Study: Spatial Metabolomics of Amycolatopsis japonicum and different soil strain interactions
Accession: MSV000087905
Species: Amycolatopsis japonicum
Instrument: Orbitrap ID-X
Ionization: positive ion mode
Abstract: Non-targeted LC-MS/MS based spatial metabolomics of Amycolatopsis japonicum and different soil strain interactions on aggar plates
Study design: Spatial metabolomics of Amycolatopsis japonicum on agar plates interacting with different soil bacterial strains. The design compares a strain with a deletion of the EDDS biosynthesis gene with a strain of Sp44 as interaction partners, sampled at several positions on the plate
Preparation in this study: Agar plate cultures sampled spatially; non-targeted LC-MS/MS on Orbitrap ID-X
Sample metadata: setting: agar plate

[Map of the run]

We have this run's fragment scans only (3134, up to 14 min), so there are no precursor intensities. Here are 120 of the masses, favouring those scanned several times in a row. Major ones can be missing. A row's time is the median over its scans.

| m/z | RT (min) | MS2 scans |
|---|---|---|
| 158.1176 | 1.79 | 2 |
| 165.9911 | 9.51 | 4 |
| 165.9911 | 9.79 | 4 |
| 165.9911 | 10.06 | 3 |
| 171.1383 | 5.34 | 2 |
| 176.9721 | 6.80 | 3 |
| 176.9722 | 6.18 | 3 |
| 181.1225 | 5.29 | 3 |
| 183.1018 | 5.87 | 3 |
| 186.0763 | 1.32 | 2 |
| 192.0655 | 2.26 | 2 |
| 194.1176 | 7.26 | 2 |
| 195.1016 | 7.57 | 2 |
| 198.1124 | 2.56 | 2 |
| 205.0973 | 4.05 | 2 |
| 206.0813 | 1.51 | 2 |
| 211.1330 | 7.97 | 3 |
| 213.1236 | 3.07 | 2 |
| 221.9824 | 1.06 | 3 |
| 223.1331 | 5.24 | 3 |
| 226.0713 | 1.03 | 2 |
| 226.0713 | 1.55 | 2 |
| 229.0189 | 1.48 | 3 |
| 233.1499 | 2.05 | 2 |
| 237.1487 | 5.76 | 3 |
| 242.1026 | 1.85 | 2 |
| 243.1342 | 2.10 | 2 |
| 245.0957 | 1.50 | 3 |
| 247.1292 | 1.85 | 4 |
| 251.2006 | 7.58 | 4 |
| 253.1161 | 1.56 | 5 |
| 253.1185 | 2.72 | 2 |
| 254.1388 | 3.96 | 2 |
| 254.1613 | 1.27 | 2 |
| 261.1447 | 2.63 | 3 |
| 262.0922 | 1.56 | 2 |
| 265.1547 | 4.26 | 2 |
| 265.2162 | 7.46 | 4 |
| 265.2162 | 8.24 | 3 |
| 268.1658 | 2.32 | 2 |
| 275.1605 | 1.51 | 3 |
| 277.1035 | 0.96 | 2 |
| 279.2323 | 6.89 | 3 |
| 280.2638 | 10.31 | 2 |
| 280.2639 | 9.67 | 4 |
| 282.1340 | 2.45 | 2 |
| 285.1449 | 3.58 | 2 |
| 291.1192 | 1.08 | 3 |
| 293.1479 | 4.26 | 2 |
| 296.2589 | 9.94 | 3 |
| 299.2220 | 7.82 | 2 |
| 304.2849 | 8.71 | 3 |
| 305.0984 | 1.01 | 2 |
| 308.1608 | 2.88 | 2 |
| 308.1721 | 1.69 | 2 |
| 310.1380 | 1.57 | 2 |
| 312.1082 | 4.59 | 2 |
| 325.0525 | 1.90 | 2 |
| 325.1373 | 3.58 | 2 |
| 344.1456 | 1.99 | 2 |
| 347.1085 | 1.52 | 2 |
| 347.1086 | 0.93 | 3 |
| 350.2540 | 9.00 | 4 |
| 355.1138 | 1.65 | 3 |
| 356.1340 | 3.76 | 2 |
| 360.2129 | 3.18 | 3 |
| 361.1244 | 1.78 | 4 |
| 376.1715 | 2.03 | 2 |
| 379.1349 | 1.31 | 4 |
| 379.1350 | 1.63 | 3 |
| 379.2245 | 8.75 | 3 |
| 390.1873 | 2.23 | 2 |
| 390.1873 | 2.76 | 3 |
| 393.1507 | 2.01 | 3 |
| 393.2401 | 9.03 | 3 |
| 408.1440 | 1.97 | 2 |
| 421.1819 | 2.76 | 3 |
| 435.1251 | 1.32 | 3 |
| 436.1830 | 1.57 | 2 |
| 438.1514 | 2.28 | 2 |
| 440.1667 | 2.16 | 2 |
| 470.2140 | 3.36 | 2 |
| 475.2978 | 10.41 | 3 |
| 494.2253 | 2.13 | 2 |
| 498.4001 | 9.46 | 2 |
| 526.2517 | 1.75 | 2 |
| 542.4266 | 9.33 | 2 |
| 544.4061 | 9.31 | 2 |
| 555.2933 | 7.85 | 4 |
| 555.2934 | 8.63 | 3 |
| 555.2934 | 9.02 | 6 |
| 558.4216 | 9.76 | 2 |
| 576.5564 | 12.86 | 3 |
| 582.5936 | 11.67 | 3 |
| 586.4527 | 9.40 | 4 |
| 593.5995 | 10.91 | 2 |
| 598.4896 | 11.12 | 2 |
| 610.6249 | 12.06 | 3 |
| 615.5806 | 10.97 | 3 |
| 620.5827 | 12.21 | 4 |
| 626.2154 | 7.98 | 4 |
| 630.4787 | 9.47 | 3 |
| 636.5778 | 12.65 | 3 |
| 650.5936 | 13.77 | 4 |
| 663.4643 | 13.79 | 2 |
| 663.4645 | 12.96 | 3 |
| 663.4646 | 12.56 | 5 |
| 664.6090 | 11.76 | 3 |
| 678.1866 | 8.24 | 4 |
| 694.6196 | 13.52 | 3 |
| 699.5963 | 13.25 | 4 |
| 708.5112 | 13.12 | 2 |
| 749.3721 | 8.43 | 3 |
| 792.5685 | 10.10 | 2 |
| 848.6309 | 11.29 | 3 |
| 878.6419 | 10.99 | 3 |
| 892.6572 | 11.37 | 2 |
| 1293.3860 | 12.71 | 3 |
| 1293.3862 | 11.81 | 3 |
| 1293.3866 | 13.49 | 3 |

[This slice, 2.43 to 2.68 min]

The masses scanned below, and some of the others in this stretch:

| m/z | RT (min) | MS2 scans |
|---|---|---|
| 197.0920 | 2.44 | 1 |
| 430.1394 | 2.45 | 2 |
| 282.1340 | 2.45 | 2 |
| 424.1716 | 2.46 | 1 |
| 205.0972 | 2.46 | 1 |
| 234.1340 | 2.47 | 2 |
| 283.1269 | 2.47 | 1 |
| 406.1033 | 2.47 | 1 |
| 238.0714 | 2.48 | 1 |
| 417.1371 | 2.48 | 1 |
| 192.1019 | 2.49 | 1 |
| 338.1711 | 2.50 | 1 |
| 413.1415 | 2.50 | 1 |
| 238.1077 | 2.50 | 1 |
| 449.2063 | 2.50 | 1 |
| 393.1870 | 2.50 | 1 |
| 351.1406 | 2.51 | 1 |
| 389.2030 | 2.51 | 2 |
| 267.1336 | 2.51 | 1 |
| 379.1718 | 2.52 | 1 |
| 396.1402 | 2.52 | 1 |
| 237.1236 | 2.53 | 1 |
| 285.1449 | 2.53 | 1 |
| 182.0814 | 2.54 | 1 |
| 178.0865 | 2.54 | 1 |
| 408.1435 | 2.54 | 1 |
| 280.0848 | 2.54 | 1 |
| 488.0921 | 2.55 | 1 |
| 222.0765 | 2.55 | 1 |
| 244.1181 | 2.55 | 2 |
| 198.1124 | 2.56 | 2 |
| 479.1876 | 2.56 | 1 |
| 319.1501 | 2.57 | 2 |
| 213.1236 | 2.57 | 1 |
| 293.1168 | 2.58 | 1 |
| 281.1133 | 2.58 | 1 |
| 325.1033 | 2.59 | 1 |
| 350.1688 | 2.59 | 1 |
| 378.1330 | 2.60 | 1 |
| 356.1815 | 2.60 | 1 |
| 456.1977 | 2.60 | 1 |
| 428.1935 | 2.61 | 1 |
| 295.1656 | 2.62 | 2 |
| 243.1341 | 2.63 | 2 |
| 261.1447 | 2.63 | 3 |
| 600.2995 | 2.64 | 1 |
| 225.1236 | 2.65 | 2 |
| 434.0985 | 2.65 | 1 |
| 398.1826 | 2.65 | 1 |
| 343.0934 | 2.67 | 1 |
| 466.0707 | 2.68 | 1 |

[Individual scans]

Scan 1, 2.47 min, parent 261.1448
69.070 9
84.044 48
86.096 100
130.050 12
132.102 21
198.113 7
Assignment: Neutral formula C11H20N2O5 ([M+H]+); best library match gamma-Glutamylleucine, SMILES CC(C)CC(NC(=O)CCC(N)C(=O)O)C(=O)O. Regioisomers cannot be ruled out by MS2.
Assigned peaks: 198.113 C10H16NO3+ loss of CH5NO2; 132.102 C6H14NO2+; 130.050 C5H8NO3+; 86.096 C5H12N+; 84.044 C4H6NO+

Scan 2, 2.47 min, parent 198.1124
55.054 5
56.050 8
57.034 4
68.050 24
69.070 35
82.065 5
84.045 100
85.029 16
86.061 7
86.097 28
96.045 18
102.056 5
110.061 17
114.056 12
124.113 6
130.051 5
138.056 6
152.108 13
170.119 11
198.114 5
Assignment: Ion formula C10H16NO3+; adduct and structure open. Estimated probability 1.00.
Assigned peaks: 198.114 C10H16NO3+ precursor; 138.056 C7H8NO2+ loss of C3H8O; 130.051 C5H8NO3+ loss of C5H8; 124.113 C8H14N+ loss of C2H2O3; 114.056 C5H8NO2+ loss of C5H8O; 110.061 C6H8NO+ loss of C4H8O2; 102.056 C4H8NO2+ loss of C6H8O; 96.045 C5H6NO+; 86.097 C5H12N+; 86.061 C4H8NO+; 85.029 C4H5O2+; 84.045 C4H6NO+; 82.065 C5H8N+; 69.070 C5H9+; 68.050 C4H6N+; 57.034 C3H5O+; 56.050 C3H6N+; 55.054 C4H7+

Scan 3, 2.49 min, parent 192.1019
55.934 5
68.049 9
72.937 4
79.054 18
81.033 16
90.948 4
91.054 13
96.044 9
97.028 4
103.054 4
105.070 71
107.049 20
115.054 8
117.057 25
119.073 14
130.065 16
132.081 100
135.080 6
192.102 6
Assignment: Ion formula C11H14NO2+; adduct and structure open. Estimated probability 1.00.
Assigned peaks: 192.102 C11H14NO2+ precursor; 135.080 C9H11O+ loss of C2H3NO; 132.081 C9H10N+ loss of C2H4O2; 130.065 C9H8N+ loss of C2H6O2; 119.073 C8H9N+•; 117.057 C8H7N+•; 115.054 C9H7+ loss of C2H7NO2; 107.049 C7H7O+ loss of C4H7NO; 105.070 C8H9+ loss of C3H5NO2; 103.054 C8H7+ loss of C3H7NO2; 97.028 C5H5O2+ loss of C6H9N; 96.044 C5H6NO+ loss of C6H8O; 91.054 C7H7+; 81.033 C5H5O+; 79.054 C6H7+; 68.049 C4H6N+

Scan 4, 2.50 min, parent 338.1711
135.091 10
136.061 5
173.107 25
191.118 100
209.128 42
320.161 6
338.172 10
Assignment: Ion formula C16H24N3O5+; adduct and structure open. Estimated probability 0.95.
Assigned peaks: 338.172 C16H24N3O5+ precursor; 320.161 C16H22N3O4+ loss of H2O; 209.128 C11H17N2O2+; 191.118 C11H15N2O+; 173.107 C11H13N2+; 135.091 C8H11N2+

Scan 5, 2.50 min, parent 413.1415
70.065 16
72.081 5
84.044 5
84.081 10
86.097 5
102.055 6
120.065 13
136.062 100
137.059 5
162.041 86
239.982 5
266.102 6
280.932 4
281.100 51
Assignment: C15H20N6O8, [M+H]+: N6-Threonylcarbamoyladenosine or an isomer (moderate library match). CC(O)C(NC(=O)Nc1ncnc2c1ncn2C1OC(CO)C(O)C1O)C(=O)O.
Assigned peaks: 281.100 C12H15N3O5+•; 162.041 C6H4N5O+; 137.059 C8H9O2+; 136.062 C5H6N5+; 120.065 C4H10NO3+; 102.055 C4H8NO2+

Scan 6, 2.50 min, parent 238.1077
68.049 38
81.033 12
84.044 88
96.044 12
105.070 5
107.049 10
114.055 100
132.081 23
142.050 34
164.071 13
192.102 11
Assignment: Likely formula C12H15NO4 ([M+H]+, ion C12H16NO4+). Estimated probability 0.86.
Assigned peaks: 192.102 C11H14NO2+ loss of CH2O2; 164.071 C9H10NO2+ loss of C3H6O2; 142.050 C6H8NO3+ loss of C6H8O; 132.081 C9H10N+; 114.055 C5H8NO2+; 107.049 C7H7O+; 105.070 C8H9+; 96.044 C5H6NO+; 84.044 C4H6NO+; 81.033 C5H5O+; 68.049 C4H6N+

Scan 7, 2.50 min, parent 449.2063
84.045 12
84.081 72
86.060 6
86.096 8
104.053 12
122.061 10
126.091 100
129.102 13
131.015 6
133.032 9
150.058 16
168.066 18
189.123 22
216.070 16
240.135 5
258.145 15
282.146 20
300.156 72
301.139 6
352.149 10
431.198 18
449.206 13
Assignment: Likely formula C18H32N4O7S ([M+H]+, ion C18H33N4O7S+). Estimated probability 0.99. Likely class: Carboxylic acids and derivatives.
Assigned peaks: 449.206 C18H33N4O7S+ precursor; 352.149 C16H22N3O6+; 301.139 C13H21N2O6+; 300.156 C13H22N3O5+; 282.146 C15H22O5+•; 258.145 C11H20N3O4+; 240.135 C11H18N3O3+; 189.123 C8H17N2O3+; 168.066 C8H10NO3+; 150.058 C5H12NO2S+; 133.032 C5H9O2S+; 129.102 C6H13N2O+; 126.091 C7H12NO+; 122.061 C7H8NO+; 104.053 C4H10NS+; 86.096 C5H12N+; 86.060 C4H8NO+; 84.081 C5H10N+; 84.045 C4H6NO+
Possible structures for C18H32N4O7S [M+H]+ (probability): 13% CSCCC(NC(=O)CCC(N)C(=O)NC(CCCCNC(C)=O)C(=O)O)C(=O)O (in silico); 87% other

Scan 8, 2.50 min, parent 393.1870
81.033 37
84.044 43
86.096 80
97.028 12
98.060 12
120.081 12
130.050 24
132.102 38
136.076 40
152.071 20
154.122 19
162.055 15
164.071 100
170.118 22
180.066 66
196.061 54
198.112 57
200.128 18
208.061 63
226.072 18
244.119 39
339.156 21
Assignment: Likely formula C16H28N2O9 ([M+H]+, ion C16H29N2O9+). Estimated probability 0.91. Likely class: Carboxylic acids and derivatives.
Assigned peaks: 339.156 C16H23N2O6+ loss of 3 H2O; 244.119 C11H18NO5+; 208.061 C10H10NO4+; 200.128 C10H18NO3+; 198.112 C10H16NO3+; 196.061 C9H10NO4+; 180.066 C9H10NO3+; 170.118 C9H16NO2+; 164.071 C9H10NO2+; 162.055 C9H8NO2+; 154.122 C9H16NO+; 152.071 C8H10NO2+; 136.076 C8H10NO+; 132.102 C6H14NO2+; 130.050 C5H8NO3+; 120.081 C8H10N+; 98.060 C5H8NO+; 97.028 C5H5O2+; 86.096 C5H12N+; 84.044 C4H6NO+; 81.033 C5H5O+

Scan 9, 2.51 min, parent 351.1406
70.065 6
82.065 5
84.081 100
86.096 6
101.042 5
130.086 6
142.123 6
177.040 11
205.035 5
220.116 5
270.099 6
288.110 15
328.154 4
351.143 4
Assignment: Likely formula C14H26N2O4S2 ([M+H]+, ion C14H27N2O4S2+). Estimated probability 0.90.
Assigned peaks: 351.143 C14H27N2O4S2+ precursor; 288.110 C13H22NO2S2+ loss of CH5NO2; 270.099 C13H20NOS2+; 205.035 C8H13O2S2+; 177.040 C7H13OS2+; 142.123 C8H16NO+; 130.086 C6H12NO2+; 101.042 C5H9S+; 86.096 C5H12N+; 84.081 C5H10N+; 82.065 C5H8N+; 70.065 C4H8N+

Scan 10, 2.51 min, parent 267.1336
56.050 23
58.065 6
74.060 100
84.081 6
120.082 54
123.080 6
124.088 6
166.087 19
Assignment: Ion formula C13H19N2O4+; adduct and structure open. Estimated probability 1.00.
Assigned peaks: 123.080 C8H11O+; 120.082 C8H10N+; 84.081 C5H10N+; 74.060 C3H8NO+; 58.065 C3H8N+; 56.050 C3H6N+

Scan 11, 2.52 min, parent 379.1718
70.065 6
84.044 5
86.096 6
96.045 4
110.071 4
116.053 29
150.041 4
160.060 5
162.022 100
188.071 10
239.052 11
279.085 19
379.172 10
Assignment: Low-mass fragments fit 86.096 C5H12N+, 84.044 C4H6NO+, 70.065 C4H8N+.

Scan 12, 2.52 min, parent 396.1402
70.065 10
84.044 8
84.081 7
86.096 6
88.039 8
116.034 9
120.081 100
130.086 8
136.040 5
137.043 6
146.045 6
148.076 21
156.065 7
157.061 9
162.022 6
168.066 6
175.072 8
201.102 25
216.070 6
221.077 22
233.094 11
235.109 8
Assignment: Likely formula C17H21N3O8 ([M+H]+, ion C17H22N3O8+). Estimated probability 0.95.
Assigned peaks: 235.109 C12H15N2O3+; 233.094 C15H11N3+•; 221.077 C7H13N2O6+; 201.102 C12H13N2O+; 175.072 C6H11N2O4+; 168.066 C8H10NO3+; 157.061 C6H9N2O3+; 156.065 C7H10NO3+; 148.076 C9H10NO+; 146.045 C5H8NO4+; 136.040 C7H6NO2+; 130.086 C6H12NO2+; 120.081 C8H10N+; 116.034 C4H6NO3+; 88.039 C3H6NO2+; 86.096 C5H12N+; 84.081 C5H10N+; 84.044 C4H6NO+; 70.065 C4H8N+

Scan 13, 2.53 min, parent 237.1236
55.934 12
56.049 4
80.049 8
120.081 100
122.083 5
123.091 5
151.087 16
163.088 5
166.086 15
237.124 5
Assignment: Likely formula C12H16N2O3 ([M+H]+, ion C12H17N2O3+). Estimated probability 0.97.
Assigned peaks: 237.124 C12H17N2O3+ precursor; 166.086 C9H12NO2+ loss of C3H5NO; 151.087 C8H11N2O+ loss of C4H6O2; 123.091 C7H11N2+; 120.081 C8H10N+; 80.049 C5H6N+; 56.049 C3H6N+

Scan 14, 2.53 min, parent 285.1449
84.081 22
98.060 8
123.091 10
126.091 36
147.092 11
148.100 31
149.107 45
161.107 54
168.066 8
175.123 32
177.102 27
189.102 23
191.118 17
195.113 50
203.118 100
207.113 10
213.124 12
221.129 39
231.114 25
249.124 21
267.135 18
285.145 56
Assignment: Likely formula C13H20N2O5 ([M+H]+, ion C13H21N2O5+). Estimated probability 0.90.
Assigned peaks: 285.145 C13H21N2O5+ precursor; 267.135 C13H19N2O4+ loss of H2O; 249.124 C13H17N2O3+ loss of 2 H2O; 231.114 C13H15N2O2+ loss of 3 H2O; 221.129 C12H17N2O2+ loss of CH2O2 + H2O; 213.124 C10H17N2O3+ loss of C3H4O2; 207.113 C11H15N2O2+ loss of C2H6O3; 203.118 C12H15N2O+; 195.113 C10H15N2O2+ loss of C3H6O3; 191.118 C11H15N2O+ loss of C2H6O4; 189.102 C11H13N2O+; 177.102 C10H13N2O+; 175.123 C11H15N2+; 168.066 C8H10NO3+; 161.107 C10H13N2+; 149.107 C9H13N2+; 148.100 C9H12N2+•; 147.092 C9H11N2+; 126.091 C7H12NO+; 123.091 C7H11N2+; 98.060 C5H8NO+; 84.081 C5H10N+

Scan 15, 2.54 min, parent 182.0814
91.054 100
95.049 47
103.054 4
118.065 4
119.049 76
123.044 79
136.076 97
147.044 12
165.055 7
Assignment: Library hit: Tyrosine; C9H11NO3; [M+H]+; NC(Cc1ccc(O)cc1)C(=O)O.
Assigned peaks: 147.044 C9H7O2+ loss of H2O + NH3; 136.076 C8H10NO+ tyrosine immonium; 123.044 C7H7O2+ loss of C2H5NO; 119.049 C8H7O+ loss of CH5NO2; 118.065 C8H8N+ loss of CH2O2 + H2O; 103.054 C8H7+ loss of CH5NO3; 95.049 C6H7O+ (piece *c1ccc(O)cc1); 91.054 C7H7+ benzyl/tropylium

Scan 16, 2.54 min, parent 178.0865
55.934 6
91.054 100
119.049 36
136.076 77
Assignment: Ion formula C10H12NO2+; adduct and structure open. Estimated probability 1.00.
Assigned peaks: 136.076 C8H10NO+ loss of C2H2O; 119.049 C8H7O+ loss of C2H5NO; 91.054 C7H7+ loss of C3H5NO2
Possible structures (probability): 19% N-[(E)-2-(4-hydroxyphenyl)ethenyl]acetamide, CC(=O)NC=Cc1ccc(O)cc1 as [M+H]+; 3% N-acetyloctopamine, CC(=O)NCC(O)c1ccc(O)cc1 as [M+H-H2O]+; 78% other

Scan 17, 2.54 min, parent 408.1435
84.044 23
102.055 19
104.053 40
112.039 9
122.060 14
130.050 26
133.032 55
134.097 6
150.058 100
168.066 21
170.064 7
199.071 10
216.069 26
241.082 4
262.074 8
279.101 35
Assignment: [M+H]+ of C15H25N3O8S; best candidate, uncertain: gamma-Glutamyl-gamma-glutamyl-methionine, CSCCC(NC(=O)CCC(NC(=O)CCC(N)C(=O)O)C(=O)O)C(=O)O. Estimated probability 0.53.
Assigned peaks: 279.101 C10H19N2O5S+; 262.074 C10H16NO5S+; 241.082 C10H13N2O5+; 216.069 C9H14NO3S+; 199.071 C8H11N2O4+; 170.064 C8H12NOS+; 168.066 C8H10NO3+; 150.058 C5H12NO2S+; 134.097 C9H12N+; 133.032 C5H9O2S+; 130.050 C5H8NO3+; 122.060 C7H8NO+; 112.039 C5H6NO2+; 104.053 C4H10NS+; 102.055 C4H8NO2+; 84.044 C4H6NO+
Possible structures for C15H25N3O8S [M+H]+ (probability): 53% gamma-Glutamyl-gamma-glutamyl-methionine, CSCCC(NC(=O)CCC(NC(=O)CCC(N)C(=O)O)C(=O)O)C(=O)O; 47% other

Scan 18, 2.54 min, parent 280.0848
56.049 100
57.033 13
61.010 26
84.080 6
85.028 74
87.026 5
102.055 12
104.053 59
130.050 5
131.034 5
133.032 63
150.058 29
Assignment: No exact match. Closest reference: gamma-Glutamylmethionine, CSCCC(N=C(O)CCC(N)C(=O)O)C(=O)O ([M+H]+ 279.1009), shifted by +0.9840 (+O -HN). So [M+H]+ of C10H17NO6S. Reads as NH replaced by O (such as amide to acid). The formula is firmer than the structure.
Assigned peaks: 150.058 C5H12NO2S+; 133.032 C5H9O2S+; 131.034 C5H7O4+; 130.050 C5H8NO3+; 104.053 C4H10NS+; 102.055 C4H8NO2+; 87.026 C4H7S+; 85.028 C4H5O2+; 61.010 C2H5S+; 57.033 C3H5O+; 56.049 C3H6N+

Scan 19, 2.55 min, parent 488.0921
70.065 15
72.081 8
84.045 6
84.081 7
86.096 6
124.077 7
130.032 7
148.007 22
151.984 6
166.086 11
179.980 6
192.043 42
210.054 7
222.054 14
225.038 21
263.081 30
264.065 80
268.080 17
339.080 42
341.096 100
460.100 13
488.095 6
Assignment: Low-mass fragments fit 166.086 C9H12NO2+, 86.096 C5H12N+, 84.081 C5H10N+, 84.045 C4H6NO+, 72.081 C4H10N+, 70.065 C4H8N+.

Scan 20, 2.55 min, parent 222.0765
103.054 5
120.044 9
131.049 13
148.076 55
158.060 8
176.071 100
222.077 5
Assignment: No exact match. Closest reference: Indole-3-pyrubate, O=C(O)C(=O)Cc1c[nH]c2ccccc12 ([M+H]+ 204.0655), shifted by +18.0106 (+H2O). Ion formula C11H12NO4+. Probably water added: a hydrated form, or a less dehydrated ion of the same compound; the site is not known. Treat the relationship as a lead only.
Assigned peaks: 222.077 C11H12NO4+ precursor; 176.071 C10H10NO2+ loss of CH2O2; 158.060 C10H8NO+ loss of CH2O2 + H2O; 148.076 C9H10NO+ loss of C2H2O3; 131.049 C9H7O+ loss of C2H5NO3; 120.044 C7H6NO+; 103.054 C8H7+

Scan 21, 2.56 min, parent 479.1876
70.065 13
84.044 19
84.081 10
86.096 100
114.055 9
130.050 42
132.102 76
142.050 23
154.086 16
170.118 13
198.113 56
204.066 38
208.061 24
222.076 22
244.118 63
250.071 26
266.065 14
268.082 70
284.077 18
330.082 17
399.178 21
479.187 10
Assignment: Ranked ion formulas (unconfirmed): C19H31N2O12+, score 0.88. The first would be C19H30N2O12 as [M+H]+. Assuming C19H31N2O12+: fragments: 330.082 C13H16NO9+, 284.077 C12H14NO7+, 268.082 C12H14NO6+, 250.071 C12H12NO5+, 244.118 C11H18NO5+, 222.076 C11H12NO4+, 208.061 C10H10NO4+, 204.066 C11H10NO3+, 198.113 C10H16NO3+, 170.118 C9H16NO2+, 154.086 C8H12NO2+, 142.050 C6H8NO3+, 132.102 C6H14NO2+, 130.050 C5H8NO3+, 114.055 C5H8NO2+, 86.096 C5H12N+, 84.081 C5H10N+, 84.044 C4H6NO+, 70.065 C4H8N+.

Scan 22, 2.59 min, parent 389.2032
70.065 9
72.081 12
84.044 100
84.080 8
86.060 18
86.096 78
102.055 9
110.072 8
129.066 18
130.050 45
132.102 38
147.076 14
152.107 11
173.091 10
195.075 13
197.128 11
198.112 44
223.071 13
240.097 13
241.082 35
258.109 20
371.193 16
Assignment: Likely formula C16H28N4O7 ([M+H]+, ion C16H29N4O7+). Estimated probability 0.95.
Assigned peaks: 371.193 C16H27N4O6+ loss of H2O; 258.109 C10H16N3O5+; 241.082 C10H13N2O5+; 240.097 C10H14N3O4+; 198.112 C10H16NO3+; 197.128 C10H17N2O2+; 173.091 C7H13N2O3+; 152.107 C9H14NO+; 147.076 C5H11N2O3+; 132.102 C6H14NO2+; 130.050 C5H8NO3+; 129.066 C5H9N2O2+; 110.072 C5H8N3+; 102.055 C4H8NO2+; 86.096 C5H12N+; 86.060 C4H8NO+; 84.080 C5H10N+; 84.044 C4H6NO+; 72.081 C4H10N+; 70.065 C4H8N+
Possible structures for C16H28N4O7 [M+H]+ (probability): 13% Glu-Gln-Leu, CC(C)CC(NC(=O)C(CCC(N)=O)NC(=O)C(N)CCC(=O)O)C(=O)O; 87% other

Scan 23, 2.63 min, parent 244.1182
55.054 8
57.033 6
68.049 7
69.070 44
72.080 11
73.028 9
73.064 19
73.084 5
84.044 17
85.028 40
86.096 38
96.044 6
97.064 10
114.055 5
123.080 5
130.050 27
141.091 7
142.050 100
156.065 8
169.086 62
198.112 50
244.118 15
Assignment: Elutes with scan 1, and together they fit one molecule, C11H20N2O5, as [M+H]+ there and [M+H-NH3]+ here. The ion is then C11H18NO5+.
Assigned peaks: 244.118 C11H18NO5+ precursor; 198.112 C10H16NO3+ loss of CH2O2; 169.086 C9H13O3+ loss of C2H5NO2; 156.065 C7H10NO3+ loss of C4H8O2; 142.050 C6H8NO3+; 141.091 C8H13O2+; 130.050 C5H8NO3+; 123.080 C8H11O+; 114.055 C5H8NO2+; 97.064 C6H9O+; 96.044 C5H6NO+; 86.096 C5H12N+; 85.028 C4H5O2+; 84.044 C4H6NO+; 73.064 C4H9O+; 73.028 C3H5O2+; 72.080 C4H10N+; 69.070 C5H9+; 68.049 C4H6N+; 57.033 C3H5O+; 55.054 C4H7+

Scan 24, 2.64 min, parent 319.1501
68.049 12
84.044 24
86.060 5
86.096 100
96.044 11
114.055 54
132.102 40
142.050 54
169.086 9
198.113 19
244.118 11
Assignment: Likely formula C13H22N2O7 ([M+H]+, ion C13H23N2O7+). Estimated probability 1.00. Likely class: Carboxylic acids and derivatives.
Assigned peaks: 244.118 C11H18NO5+ loss of C2H5NO2; 198.113 C10H16NO3+; 169.086 C9H13O3+; 142.050 C6H8NO3+; 132.102 C6H14NO2+; 114.055 C5H8NO2+; 96.044 C5H6NO+; 86.096 C5H12N+; 86.060 C4H8NO+; 84.044 C4H6NO+; 68.049 C4H6N+

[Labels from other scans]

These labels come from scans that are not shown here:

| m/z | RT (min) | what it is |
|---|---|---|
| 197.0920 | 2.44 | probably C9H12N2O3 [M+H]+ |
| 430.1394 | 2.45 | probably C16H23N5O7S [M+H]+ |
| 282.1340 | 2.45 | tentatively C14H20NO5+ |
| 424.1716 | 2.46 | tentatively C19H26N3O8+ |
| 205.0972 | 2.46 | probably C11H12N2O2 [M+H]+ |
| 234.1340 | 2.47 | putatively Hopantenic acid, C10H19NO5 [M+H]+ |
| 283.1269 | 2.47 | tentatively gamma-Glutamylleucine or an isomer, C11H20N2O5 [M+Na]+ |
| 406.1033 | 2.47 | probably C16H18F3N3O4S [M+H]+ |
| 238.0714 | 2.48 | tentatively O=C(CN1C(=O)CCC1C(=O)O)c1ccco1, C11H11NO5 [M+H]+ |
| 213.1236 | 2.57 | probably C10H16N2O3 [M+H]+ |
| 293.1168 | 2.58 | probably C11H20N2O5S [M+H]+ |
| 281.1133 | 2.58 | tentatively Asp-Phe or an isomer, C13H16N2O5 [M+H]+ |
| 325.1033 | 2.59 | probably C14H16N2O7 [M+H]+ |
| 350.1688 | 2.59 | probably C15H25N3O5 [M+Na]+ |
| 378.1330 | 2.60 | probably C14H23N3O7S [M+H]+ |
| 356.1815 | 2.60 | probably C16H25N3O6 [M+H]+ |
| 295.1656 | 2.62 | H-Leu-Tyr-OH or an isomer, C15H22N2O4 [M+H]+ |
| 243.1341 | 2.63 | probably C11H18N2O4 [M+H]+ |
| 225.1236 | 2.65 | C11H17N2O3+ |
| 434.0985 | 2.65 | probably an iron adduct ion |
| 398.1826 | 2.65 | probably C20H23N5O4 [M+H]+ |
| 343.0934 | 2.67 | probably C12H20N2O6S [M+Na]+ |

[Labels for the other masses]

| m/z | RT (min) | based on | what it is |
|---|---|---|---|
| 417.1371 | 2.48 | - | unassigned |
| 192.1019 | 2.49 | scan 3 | C11H14NO2+ |
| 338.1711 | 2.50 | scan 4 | C16H24N3O5+ |
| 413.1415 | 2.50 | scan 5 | tentatively N6-Threonylcarbamoyladenosine or an isomer, C15H20N6O8 [M+H]+ |
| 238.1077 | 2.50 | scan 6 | probably C12H15NO4 [M+H]+ |
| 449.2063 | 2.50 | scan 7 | probably C18H32N4O7S [M+H]+ |
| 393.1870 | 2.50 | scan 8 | probably C16H28N2O9 [M+H]+ |
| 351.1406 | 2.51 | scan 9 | probably C14H26N2O4S2 [M+H]+ |
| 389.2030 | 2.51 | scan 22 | probably C16H28N4O7 [M+H]+ |
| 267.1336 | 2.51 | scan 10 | C13H19N2O4+ |
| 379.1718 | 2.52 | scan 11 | unassigned |
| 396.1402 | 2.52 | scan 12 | probably C17H21N3O8 [M+H]+ |
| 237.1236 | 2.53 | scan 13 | probably C12H16N2O3 [M+H]+ |
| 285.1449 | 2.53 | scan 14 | probably C13H20N2O5 [M+H]+ |
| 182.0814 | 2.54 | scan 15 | putatively Tyrosine, C9H11NO3 [M+H]+ |
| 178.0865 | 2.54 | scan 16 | C10H12NO2+ |
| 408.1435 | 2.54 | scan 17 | tentatively gamma-Glutamyl-gamma-glutamyl-methionine, C15H25N3O8S [M+H]+ |
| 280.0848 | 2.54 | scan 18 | probably C10H17NO6S [M+H]+ |
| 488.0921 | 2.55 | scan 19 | unassigned |
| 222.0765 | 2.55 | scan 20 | C11H12NO4+ |
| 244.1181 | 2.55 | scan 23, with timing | probably [M+H-NH3]+ of the molecule that gives 261.1447 (putatively gamma-Glutamylleucine or an isomer) |
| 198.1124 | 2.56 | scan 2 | C10H16NO3+ |
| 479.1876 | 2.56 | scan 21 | unassigned |
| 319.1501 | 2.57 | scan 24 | probably C13H22N2O7 [M+H]+ |
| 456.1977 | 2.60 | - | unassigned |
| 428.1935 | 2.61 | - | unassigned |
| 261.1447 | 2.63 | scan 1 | putatively gamma-Glutamylleucine or an isomer, C11H20N2O5 [M+H]+ |
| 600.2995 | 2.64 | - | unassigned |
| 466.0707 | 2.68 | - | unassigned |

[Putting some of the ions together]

- At 2.63 min, 2 masses probably come from one molecule, putatively gamma-Glutamylleucine or an isomer (C11H20N2O5): 261.1447 [M+H]+ and 244.1181 [M+H-NH3]+.